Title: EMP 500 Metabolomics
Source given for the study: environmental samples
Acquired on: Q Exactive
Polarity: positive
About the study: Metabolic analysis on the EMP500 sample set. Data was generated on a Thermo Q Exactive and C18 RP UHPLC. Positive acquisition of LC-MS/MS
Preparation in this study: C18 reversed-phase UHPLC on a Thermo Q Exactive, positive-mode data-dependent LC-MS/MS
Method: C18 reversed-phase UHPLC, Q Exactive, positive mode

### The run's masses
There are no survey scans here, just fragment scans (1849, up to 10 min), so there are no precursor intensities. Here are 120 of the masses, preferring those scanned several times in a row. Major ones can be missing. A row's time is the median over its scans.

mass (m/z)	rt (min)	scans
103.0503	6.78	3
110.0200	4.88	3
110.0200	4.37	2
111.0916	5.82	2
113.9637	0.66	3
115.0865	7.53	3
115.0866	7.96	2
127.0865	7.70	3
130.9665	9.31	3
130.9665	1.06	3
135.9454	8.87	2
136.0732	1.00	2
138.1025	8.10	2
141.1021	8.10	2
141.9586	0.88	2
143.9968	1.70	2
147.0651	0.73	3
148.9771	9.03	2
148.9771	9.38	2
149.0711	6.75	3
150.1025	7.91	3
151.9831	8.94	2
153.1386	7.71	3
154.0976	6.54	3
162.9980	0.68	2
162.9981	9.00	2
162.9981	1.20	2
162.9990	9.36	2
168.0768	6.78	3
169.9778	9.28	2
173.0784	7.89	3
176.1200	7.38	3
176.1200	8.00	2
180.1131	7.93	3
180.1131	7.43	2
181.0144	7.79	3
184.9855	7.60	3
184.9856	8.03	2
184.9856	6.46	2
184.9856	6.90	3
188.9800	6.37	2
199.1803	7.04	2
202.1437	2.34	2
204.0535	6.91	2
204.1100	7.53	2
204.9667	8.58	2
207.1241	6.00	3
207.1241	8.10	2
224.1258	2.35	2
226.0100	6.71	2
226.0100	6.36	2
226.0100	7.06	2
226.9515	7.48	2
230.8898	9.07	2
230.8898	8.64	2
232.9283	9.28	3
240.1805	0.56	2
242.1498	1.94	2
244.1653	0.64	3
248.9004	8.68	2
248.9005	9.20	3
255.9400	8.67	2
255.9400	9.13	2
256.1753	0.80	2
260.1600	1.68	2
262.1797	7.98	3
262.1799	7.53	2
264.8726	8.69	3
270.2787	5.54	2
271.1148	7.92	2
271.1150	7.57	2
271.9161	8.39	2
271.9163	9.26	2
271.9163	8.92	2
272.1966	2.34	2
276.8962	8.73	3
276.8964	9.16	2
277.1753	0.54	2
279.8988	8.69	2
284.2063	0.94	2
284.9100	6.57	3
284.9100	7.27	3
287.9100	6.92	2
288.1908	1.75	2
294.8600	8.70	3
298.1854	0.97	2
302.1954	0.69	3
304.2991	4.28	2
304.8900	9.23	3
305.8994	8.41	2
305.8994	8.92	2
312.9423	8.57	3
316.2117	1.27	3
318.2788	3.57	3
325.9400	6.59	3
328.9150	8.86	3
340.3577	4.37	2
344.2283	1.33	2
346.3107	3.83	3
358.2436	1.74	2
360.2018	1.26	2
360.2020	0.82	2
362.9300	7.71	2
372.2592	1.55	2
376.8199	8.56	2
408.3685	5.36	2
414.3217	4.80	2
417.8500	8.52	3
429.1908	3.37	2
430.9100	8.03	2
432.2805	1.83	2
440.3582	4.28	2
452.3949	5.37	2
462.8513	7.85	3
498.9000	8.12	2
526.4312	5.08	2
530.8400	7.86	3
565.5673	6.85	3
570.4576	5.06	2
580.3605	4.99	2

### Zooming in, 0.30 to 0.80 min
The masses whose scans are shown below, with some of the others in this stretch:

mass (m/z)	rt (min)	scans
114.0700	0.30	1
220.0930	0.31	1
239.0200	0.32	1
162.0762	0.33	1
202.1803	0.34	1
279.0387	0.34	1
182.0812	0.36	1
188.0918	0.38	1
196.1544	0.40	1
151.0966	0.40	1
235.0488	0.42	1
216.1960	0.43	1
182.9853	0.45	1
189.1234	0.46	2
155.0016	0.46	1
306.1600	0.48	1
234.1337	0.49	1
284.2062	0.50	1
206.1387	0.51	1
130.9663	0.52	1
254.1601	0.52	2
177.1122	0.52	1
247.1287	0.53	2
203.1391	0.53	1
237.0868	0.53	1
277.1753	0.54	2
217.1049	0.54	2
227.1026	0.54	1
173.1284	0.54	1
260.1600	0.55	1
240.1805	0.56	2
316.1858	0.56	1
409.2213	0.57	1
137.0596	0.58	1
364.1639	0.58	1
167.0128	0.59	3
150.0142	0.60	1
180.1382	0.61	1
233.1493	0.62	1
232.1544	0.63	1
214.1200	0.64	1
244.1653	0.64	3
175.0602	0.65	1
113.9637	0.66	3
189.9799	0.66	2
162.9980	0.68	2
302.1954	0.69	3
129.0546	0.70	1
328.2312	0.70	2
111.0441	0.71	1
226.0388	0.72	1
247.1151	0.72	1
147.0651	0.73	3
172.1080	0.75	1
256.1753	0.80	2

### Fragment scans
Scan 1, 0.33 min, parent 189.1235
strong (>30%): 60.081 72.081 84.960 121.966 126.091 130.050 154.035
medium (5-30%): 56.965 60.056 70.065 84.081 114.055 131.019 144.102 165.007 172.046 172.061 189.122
Likely formula C8H16N2O3 ([M+H]+, ion C8H17N2O3+). (p = 0.82).
Assigned peaks: 60.081 C3H10N+; 70.065 C4H8N+; 72.081 C4H10N+; 84.081 C5H10N+; 114.055 C5H8NO2+; 126.091 C7H12NO+; 130.050 C5H8NO3+; 144.102 C7H14NO2+; 189.122 C8H17N2O3+ precursor
Structure candidates for C8H16N2O3 [M+H]+, most likely first: 0.10 Val-L-Ala, CC(NC(=O)C(N)C(C)C)C(=O)O; 0.04 Ala-Val, CC(N)C(=O)NC(C(=O)O)C(C)C; 0.03 2-acetamido-3-[ethyl(methyl)amino]propanoic acid, CCN(C)CC(NC(C)=O)C(=O)O; 0.83 none of these

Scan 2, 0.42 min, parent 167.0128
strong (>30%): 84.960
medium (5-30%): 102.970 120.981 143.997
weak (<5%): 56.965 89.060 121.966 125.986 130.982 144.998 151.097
Likely inorganic or metal-containing ion. (p = 0.80)

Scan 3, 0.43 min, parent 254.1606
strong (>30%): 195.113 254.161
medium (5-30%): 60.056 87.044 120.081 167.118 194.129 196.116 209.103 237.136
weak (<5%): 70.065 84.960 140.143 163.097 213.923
Tentatively Verpacamide A, NC(N)=NCCCC1NC(=O)C2CCCN2C1=O or a related isomer (C11H19N5O2, [M+H]+). (p = 0.56). Likely class: Carboxylic acids and derivatives.
Assigned peaks: 70.065 C4H8N+; 87.044 C4H7O2+; 120.081 C8H10N+; 167.118 C9H15N2O+; 194.129 C10H16N3O+; 195.113 C10H15N2O2+; 209.103 C9H13N4O2+; 254.161 C11H20N5O2+ precursor

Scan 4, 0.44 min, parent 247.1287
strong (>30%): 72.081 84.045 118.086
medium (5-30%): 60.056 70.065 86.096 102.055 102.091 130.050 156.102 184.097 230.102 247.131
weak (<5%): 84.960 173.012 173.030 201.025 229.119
[M+H]+ of C10H18N2O5; best candidate, uncertain: gamma-glutamylvaline, CC(C)C(NC(=O)CCC(N)C(=O)O)C(=O)O. (p = 0.69). Likely class: Carboxylic acids and derivatives.
Assigned peaks: 70.065 C4H8N+; 72.081 C4H10N+; 84.045 C4H6NO+; 86.096 C5H12N+; 102.055 C4H8NO2+; 102.091 C5H12NO+; 118.086 C5H12NO2+; 130.050 C5H8NO3+; 156.102 C8H14NO2+; 184.097 C9H14NO3+; 230.102 C10H16NO5+; 247.131 C10H19N2O5+ precursor
Structure candidates for C10H18N2O5 [M+H]+, most likely first: 0.69 gamma-glutamylvaline, CC(C)C(NC(=O)CCC(N)C(=O)O)C(=O)O; 0.04 2-amino-5-[[(1S)-1-carboxybutyl]amino]-5-oxopentanoic acid, CCCC(NC(=O)CCC(N)C(=O)O)C(=O)O; 0.27 none of these

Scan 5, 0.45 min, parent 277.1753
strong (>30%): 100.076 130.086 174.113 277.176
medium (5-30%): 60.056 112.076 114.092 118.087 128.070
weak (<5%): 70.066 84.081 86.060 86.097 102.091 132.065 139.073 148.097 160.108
Likely formula C12H24N2O5 ([M+H]+, ion C12H25N2O5+). (p = 0.89). Likely class: Oxazinanes.
Assigned peaks: 70.066 C4H8N+; 100.076 C5H10NO+; 112.076 C6H10NO+; 114.092 C6H12NO+; 118.087 C5H12NO2+; 128.070 C6H10NO2+; 130.086 C6H12NO2+; 174.113 C8H16NO3+; 277.176 C12H25N2O5+ precursor
Structure candidates for C12H24N2O5 [M+H]+, most likely first: 0.15 [O-][N+]1(CCOCC[N+]2([O-])CCOCC2)CCOCC1 (in silico); 0.04 4-[2-(2-morpholin-4-yloxyethoxy)ethoxy]morpholine, C(CON1CCOCC1)OCCON1CCOCC1; 0.81 none of these

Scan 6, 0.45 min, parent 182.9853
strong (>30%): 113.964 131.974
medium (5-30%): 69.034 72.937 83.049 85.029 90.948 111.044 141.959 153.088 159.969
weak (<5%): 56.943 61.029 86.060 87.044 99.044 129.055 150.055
Likely inorganic or metal-containing ion. (p = 0.80)

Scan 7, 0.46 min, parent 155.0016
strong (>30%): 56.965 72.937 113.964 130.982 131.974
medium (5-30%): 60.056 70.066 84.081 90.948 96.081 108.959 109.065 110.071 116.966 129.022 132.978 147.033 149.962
Reads as iron adduct ion (FeC3H7N4+). (p = 0.86)

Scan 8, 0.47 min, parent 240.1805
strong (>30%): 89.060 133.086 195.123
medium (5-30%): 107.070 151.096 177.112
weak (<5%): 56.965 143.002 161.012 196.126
[M+NH4]+ of C10H22O5, probably 3,6,9,12-Tetraoxatetradecan-1-ol, CCOCCOCCOCCOCCO. (p = 0.73). Likely class: Organooxygen compounds.
Assigned peaks: 89.060 C4H9O2+; 107.070 C4H11O3+ (piece *OCCOCCO); 151.096 C6H15O4+ (piece *OCCOCCOCCO); 177.112 C8H17O4+; 195.123 C8H19O5+
Structure candidates for C10H22O5 [M+NH4]+, most likely first: 0.73 3,6,9,12-Tetraoxatetradecan-1-ol, CCOCCOCCOCCOCCO; 0.27 none of these

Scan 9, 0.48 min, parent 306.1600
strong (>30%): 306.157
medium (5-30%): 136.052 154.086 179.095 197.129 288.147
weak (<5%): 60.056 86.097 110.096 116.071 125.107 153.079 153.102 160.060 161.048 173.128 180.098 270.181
Small ions: 110.096 C7H12N+. No formula scored well. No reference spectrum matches.

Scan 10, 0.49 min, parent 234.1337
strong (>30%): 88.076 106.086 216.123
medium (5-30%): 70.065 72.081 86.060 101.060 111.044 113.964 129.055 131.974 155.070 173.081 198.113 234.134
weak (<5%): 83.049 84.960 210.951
Likely formula C10H19NO5 ([M+H]+, ion C10H20NO5+). (p = 0.96).
Assigned peaks: 70.065 C4H8N+; 72.081 C4H10N+; 86.060 C4H8NO+; 88.076 C4H10NO+; 101.060 C5H9O2+; 106.086 C4H12NO2+; 111.044 C6H7O2+; 129.055 C6H9O3+; 155.070 C8H11O3+; 173.081 C8H13O4+; 198.113 C10H16NO3+; 216.123 C10H18NO4+; 234.134 C10H20NO5+ precursor
Structure candidates for C10H19NO5 [M+H]+, most likely first: 0.08 O=C(O)CCCCC(=O)OCCNCCO (in silico); 0.04 6-[bis(2-hydroxyethyl)amino]-6-oxohexanoic acid, O=C(O)CCCCC(=O)N(CCO)CCO (in silico); 0.88 none of these

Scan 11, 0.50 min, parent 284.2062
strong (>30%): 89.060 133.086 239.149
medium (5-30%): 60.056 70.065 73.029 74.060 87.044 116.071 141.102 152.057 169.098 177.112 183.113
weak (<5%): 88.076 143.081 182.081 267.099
Composition C12H30NO6+; not identified further. (p = 0.98). Likely class: Organooxygen compounds.
Assigned peaks: 73.029 C3H5O2+; 87.044 C4H7O2+; 89.060 C4H9O2+; 133.086 C6H13O3+; 239.149 C10H23O6+

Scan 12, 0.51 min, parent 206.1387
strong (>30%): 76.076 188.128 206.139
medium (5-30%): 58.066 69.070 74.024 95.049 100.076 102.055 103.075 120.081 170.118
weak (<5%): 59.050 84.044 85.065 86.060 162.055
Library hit: Dexpanthenol; C9H19NO4; [M+H]+; CC(C)(CO)C(O)C(=O)NCCCO. Class: Lipids and lipid-like molecules > Fatty Acyls.
Assigned peaks: 58.066 C3H8N+; 59.050 C3H7O+; 69.070 C5H9+; 74.024 C2H4NO2+; 76.076 C3H10NO+; 84.044 C4H6NO+; 85.065 C5H9O+; 86.060 C4H8NO+; 95.049 C6H7O+; 102.055 C4H8NO2+ (piece *C(=O)NCCCO); 103.075 C5H11O2+ (piece *C(O)C(C)(C)CO); 170.118 C9H16NO2+; 188.128 C9H18NO3+; 206.139 C9H20NO4+ precursor

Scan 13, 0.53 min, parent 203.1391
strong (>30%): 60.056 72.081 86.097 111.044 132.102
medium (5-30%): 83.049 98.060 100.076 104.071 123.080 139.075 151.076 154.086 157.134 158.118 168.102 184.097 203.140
Likely formula C9H18N2O3 ([M+H]+, ion C9H19N2O3+). (p = 0.85).
Assigned peaks: 72.081 C4H10N+; 83.049 C5H7O+; 86.097 C5H12N+; 98.060 C5H8NO+; 100.076 C5H10NO+; 104.071 C4H10NO2+; 111.044 C6H7O2+; 123.080 C8H11O+; 132.102 C6H14NO2+; 139.075 C8H11O2+; 154.086 C8H12NO2+; 157.134 C8H17N2O+; 158.118 C8H16NO2+; 168.102 C9H14NO2+; 203.140 C9H19N2O3+ precursor
Structure candidates for C9H18N2O3 [M+H]+, most likely first: 0.14 Ala-Leu, CC(C)CC(NC(=O)C(C)N)C(=O)O; 0.04 Ala-Ile, CCC(C)C(NC(=O)C(C)N)C(=O)O; 0.82 none of these

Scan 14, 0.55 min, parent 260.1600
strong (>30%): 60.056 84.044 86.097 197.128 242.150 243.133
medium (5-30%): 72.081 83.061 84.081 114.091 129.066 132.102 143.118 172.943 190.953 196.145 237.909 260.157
Likely formula C11H21N3O4 ([M+H]+, ion C11H22N3O4+). (p = 0.95). Likely class: Carboxylic acids and derivatives.
Assigned peaks: 72.081 C4H10N+; 83.061 C4H7N2+; 84.044 C4H6NO+; 84.081 C5H10N+; 86.097 C5H12N+; 114.091 C6H12NO+; 129.066 C5H9N2O2+; 132.102 C6H14NO2+; 143.118 C7H15N2O+; 196.145 C10H18N3O+; 197.128 C10H17N2O2+; 242.150 C11H20N3O3+; 243.133 C11H19N2O4+
Structure candidates for C11H21N3O4 [M+H]+, most likely first: 0.13 Gln-Ile, CCC(C)C(NC(=O)C(N)CCC(N)=O)C(=O)O; 0.04 Gln-Leu, CC(C)CC(NC(=O)C(N)CCC(N)=O)C(=O)O; 0.83 none of these

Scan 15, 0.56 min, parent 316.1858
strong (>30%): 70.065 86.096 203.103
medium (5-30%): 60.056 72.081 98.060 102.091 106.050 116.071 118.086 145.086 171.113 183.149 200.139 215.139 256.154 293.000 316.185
Likely formula C14H25N3O5 ([M+H]+, ion C14H26N3O5+). (p = 0.94). Likely class: Polypeptides.
Assigned peaks: 70.065 C4H8N+; 72.081 C4H10N+; 86.096 C5H12N+; 98.060 C5H8NO+; 102.091 C5H12NO+; 106.050 C3H8NO3+; 116.071 C5H10NO2+; 118.086 C5H12NO2+; 145.086 C7H13O3+; 171.113 C8H15N2O2+; 183.149 C10H19N2O+; 200.139 C9H18N3O2+; 203.103 C8H15N2O4+; 215.139 C10H19N2O3+; 256.154 C13H22NO4+; 316.185 C14H26N3O5+ precursor

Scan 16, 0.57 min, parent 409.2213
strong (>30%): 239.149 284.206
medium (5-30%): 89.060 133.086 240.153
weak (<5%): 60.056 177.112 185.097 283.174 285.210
Small ions: 133.086 C6H13O3+, 89.060 C4H9O2+. Possible markers: 133.086 (polyethylene glycol unit), 89.060 (polyethylene glycol unit). No formula scored well. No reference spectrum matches.

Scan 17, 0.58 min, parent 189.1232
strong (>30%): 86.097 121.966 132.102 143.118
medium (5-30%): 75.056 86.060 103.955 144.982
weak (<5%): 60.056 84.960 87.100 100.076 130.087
Likely formula C8H16N2O3 ([M+H]+, ion C8H17N2O3+). (p = 0.95). Likely class: Carboxylic acids and derivatives.
Assigned peaks: 75.056 C2H7N2O+; 86.060 C4H8NO+; 86.097 C5H12N+; 132.102 C6H14NO2+; 143.118 C7H15N2O+
Structure candidates for C8H16N2O3 [M+H]+, most likely first: 0.21 Gly-Leu, CC(C)CC(NC(=O)CN)C(=O)O; 0.16 Gly-Ile, CCC(C)C(NC(=O)CN)C(=O)O; 0.63 none of these

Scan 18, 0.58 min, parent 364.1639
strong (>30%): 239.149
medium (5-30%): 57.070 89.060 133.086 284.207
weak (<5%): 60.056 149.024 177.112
Losses from the precursor: SO3 to 284.207. Small ions: 133.086 C6H13O3+, 89.060 C4H9O2+, 57.070 C4H9+. Possible markers: 133.086 (polyethylene glycol unit), 89.060 (polyethylene glycol unit). No formula scored well. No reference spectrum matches.

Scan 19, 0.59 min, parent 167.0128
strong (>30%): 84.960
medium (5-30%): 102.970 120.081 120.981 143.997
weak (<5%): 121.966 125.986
Likely inorganic or metal-containing ion. (p = 0.80)

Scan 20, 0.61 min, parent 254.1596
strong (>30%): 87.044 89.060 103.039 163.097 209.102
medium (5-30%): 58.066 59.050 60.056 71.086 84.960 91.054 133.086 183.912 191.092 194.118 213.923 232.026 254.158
Likely formula C10H20O6 ([M+NH4]+, ion C10H24NO6+). (p = 0.91).
Assigned peaks: 59.050 C3H7O+; 71.086 C5H11+; 87.044 C4H7O2+; 89.060 C4H9O2+; 91.054 C7H7+; 103.039 C4H7O3+; 133.086 C6H13O3+; 163.097 C7H15O4+; 191.092 C8H15O5+; 209.102 C8H17O6+; 254.158 C10H24NO6+ precursor

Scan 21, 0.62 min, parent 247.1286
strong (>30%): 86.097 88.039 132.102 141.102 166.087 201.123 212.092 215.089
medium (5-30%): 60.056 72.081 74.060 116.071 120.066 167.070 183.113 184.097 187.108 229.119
Likely formula C10H18N2O5 ([M+H]+, ion C10H19N2O5+). (p = 0.97). Likely class: Carboxylic acids and derivatives.
Assigned peaks: 72.081 C4H10N+; 74.060 C3H8NO+; 86.097 C5H12N+; 88.039 C3H6NO2+; 116.071 C5H10NO2+; 120.066 C4H10NO3+; 132.102 C6H14NO2+; 141.102 C7H13N2O+; 166.087 C9H12NO2+; 167.070 C9H11O3+; 183.113 C9H15N2O2+; 184.097 C9H14NO3+; 187.108 C8H15N2O3+; 201.123 C9H17N2O3+; 212.092 C10H14NO4+; 229.119 C10H17N2O4+
Structure candidates for C10H18N2O5 [M+H]+, most likely first: 0.16 Asp-Ile, CCC(C)C(NC(=O)C(N)CC(=O)O)C(=O)O; 0.10 aspartylleucine, CC(C)CC(NC(=O)C(N)CC(=O)O)C(=O)O; 0.74 none of these

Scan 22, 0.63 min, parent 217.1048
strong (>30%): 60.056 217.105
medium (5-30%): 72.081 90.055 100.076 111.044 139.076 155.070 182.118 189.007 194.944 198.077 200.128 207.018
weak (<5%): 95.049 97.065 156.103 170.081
Best ion formula, uncertain: C9H14N4NaO+. A better scan would help confirm this.

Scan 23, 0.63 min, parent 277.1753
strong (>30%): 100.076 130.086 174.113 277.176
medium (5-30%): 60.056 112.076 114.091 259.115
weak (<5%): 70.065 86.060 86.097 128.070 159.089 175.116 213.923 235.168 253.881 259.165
Likely formula C12H24N2O5 ([M+H]+, ion C12H25N2O5+). (p = 0.90).
Assigned peaks: 86.060 C4H8NO+; 100.076 C5H10NO+; 112.076 C6H10NO+; 114.091 C6H12NO+; 130.086 C6H12NO2+; 174.113 C8H16NO3+; 277.176 C12H25N2O5+ precursor
Structure candidates for C12H24N2O5 [M+H]+, most likely first: 0.15 [O-][N+]1(CCOCC[N+]2([O-])CCOCC2)CCOCC1 (in silico); 0.04 4-[2-(2-morpholin-4-yloxyethoxy)ethoxy]morpholine, C(CON1CCOCC1)OCCON1CCOCC1; 0.81 none of these

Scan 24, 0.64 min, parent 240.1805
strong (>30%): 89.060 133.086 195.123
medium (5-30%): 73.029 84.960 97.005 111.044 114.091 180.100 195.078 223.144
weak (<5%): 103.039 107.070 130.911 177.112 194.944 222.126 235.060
[M+NH4]+ of C10H22O5; best candidate, uncertain: 3,6,9,12-Tetraoxatetradecan-1-ol, CCOCCOCCOCCOCCO. (p = 0.51). Likely class: Organooxygen compounds.
Assigned peaks: 73.029 C3H5O2+; 89.060 C4H9O2+; 107.070 C4H11O3+; 111.044 C6H7O2+; 177.112 C8H17O4+; 195.123 C8H19O5+
Structure candidates for C10H22O5 [M+NH4]+, most likely first: 0.51 3,6,9,12-Tetraoxatetradecan-1-ol, CCOCCOCCOCCOCCO; 0.49 none of these

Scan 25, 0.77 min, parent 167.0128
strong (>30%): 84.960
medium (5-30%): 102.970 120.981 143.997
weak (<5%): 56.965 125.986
Likely inorganic or metal-containing ion. (p = 0.80)

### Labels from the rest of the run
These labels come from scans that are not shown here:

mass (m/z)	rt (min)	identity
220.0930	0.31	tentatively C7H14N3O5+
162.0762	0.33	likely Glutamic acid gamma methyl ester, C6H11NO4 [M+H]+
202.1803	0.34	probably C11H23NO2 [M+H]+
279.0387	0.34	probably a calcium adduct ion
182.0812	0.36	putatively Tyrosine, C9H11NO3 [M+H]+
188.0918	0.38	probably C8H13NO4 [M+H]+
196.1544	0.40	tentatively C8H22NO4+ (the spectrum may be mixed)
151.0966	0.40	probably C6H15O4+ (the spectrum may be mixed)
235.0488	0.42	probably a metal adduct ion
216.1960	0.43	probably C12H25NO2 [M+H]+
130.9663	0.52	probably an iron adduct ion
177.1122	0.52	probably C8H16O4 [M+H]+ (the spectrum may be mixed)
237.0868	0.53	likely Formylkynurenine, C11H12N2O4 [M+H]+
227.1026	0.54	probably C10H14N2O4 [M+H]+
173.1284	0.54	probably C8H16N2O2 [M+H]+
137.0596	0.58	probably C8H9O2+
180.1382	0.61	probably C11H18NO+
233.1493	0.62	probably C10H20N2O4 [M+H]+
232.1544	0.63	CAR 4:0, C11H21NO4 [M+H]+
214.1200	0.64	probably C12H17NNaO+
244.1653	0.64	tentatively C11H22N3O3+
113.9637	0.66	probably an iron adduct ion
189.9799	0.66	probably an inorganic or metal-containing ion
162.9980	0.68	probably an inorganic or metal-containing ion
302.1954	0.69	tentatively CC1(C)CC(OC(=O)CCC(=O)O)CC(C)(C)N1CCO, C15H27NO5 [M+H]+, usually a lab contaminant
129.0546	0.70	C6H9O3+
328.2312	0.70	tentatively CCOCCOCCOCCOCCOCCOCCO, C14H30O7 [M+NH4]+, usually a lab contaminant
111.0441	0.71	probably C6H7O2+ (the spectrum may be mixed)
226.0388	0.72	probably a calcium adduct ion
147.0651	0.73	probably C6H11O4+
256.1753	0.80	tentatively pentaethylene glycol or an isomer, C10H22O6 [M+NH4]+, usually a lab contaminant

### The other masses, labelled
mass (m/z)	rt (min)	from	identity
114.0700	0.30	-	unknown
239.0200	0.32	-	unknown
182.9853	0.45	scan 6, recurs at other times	probably an inorganic or metal-containing ion (perhaps background, or a peak's tail)
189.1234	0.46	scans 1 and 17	probably C8H16N2O3 [M+H]+
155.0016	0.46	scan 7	probably an iron adduct ion
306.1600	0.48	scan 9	unknown
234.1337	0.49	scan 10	probably C10H19NO5 [M+H]+
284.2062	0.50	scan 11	C12H30NO6+
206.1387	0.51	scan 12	putatively Dexpanthenol, C9H19NO4 [M+H]+
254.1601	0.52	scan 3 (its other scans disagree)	tentatively Verpacamide A or an isomer, C11H19N5O2 [M+H]+
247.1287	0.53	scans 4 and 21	tentatively gamma-glutamylvaline, C10H18N2O5 [M+H]+
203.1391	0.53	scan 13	probably C9H18N2O3 [M+H]+
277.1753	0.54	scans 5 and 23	probably C12H24N2O5 [M+H]+
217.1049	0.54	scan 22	tentatively C9H14N4NaO+
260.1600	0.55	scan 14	probably C11H21N3O4 [M+H]+
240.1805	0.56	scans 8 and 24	likely 3,6,9,12-Tetraoxatetradecan-1-ol, C10H22O5 [M+NH4]+, usually a lab contaminant
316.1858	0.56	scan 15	probably C14H25N3O5 [M+H]+
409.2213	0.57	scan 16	unknown
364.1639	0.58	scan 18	unknown
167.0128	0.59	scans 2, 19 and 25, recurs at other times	probably an inorganic or metal-containing ion (perhaps background, or a peak's tail)
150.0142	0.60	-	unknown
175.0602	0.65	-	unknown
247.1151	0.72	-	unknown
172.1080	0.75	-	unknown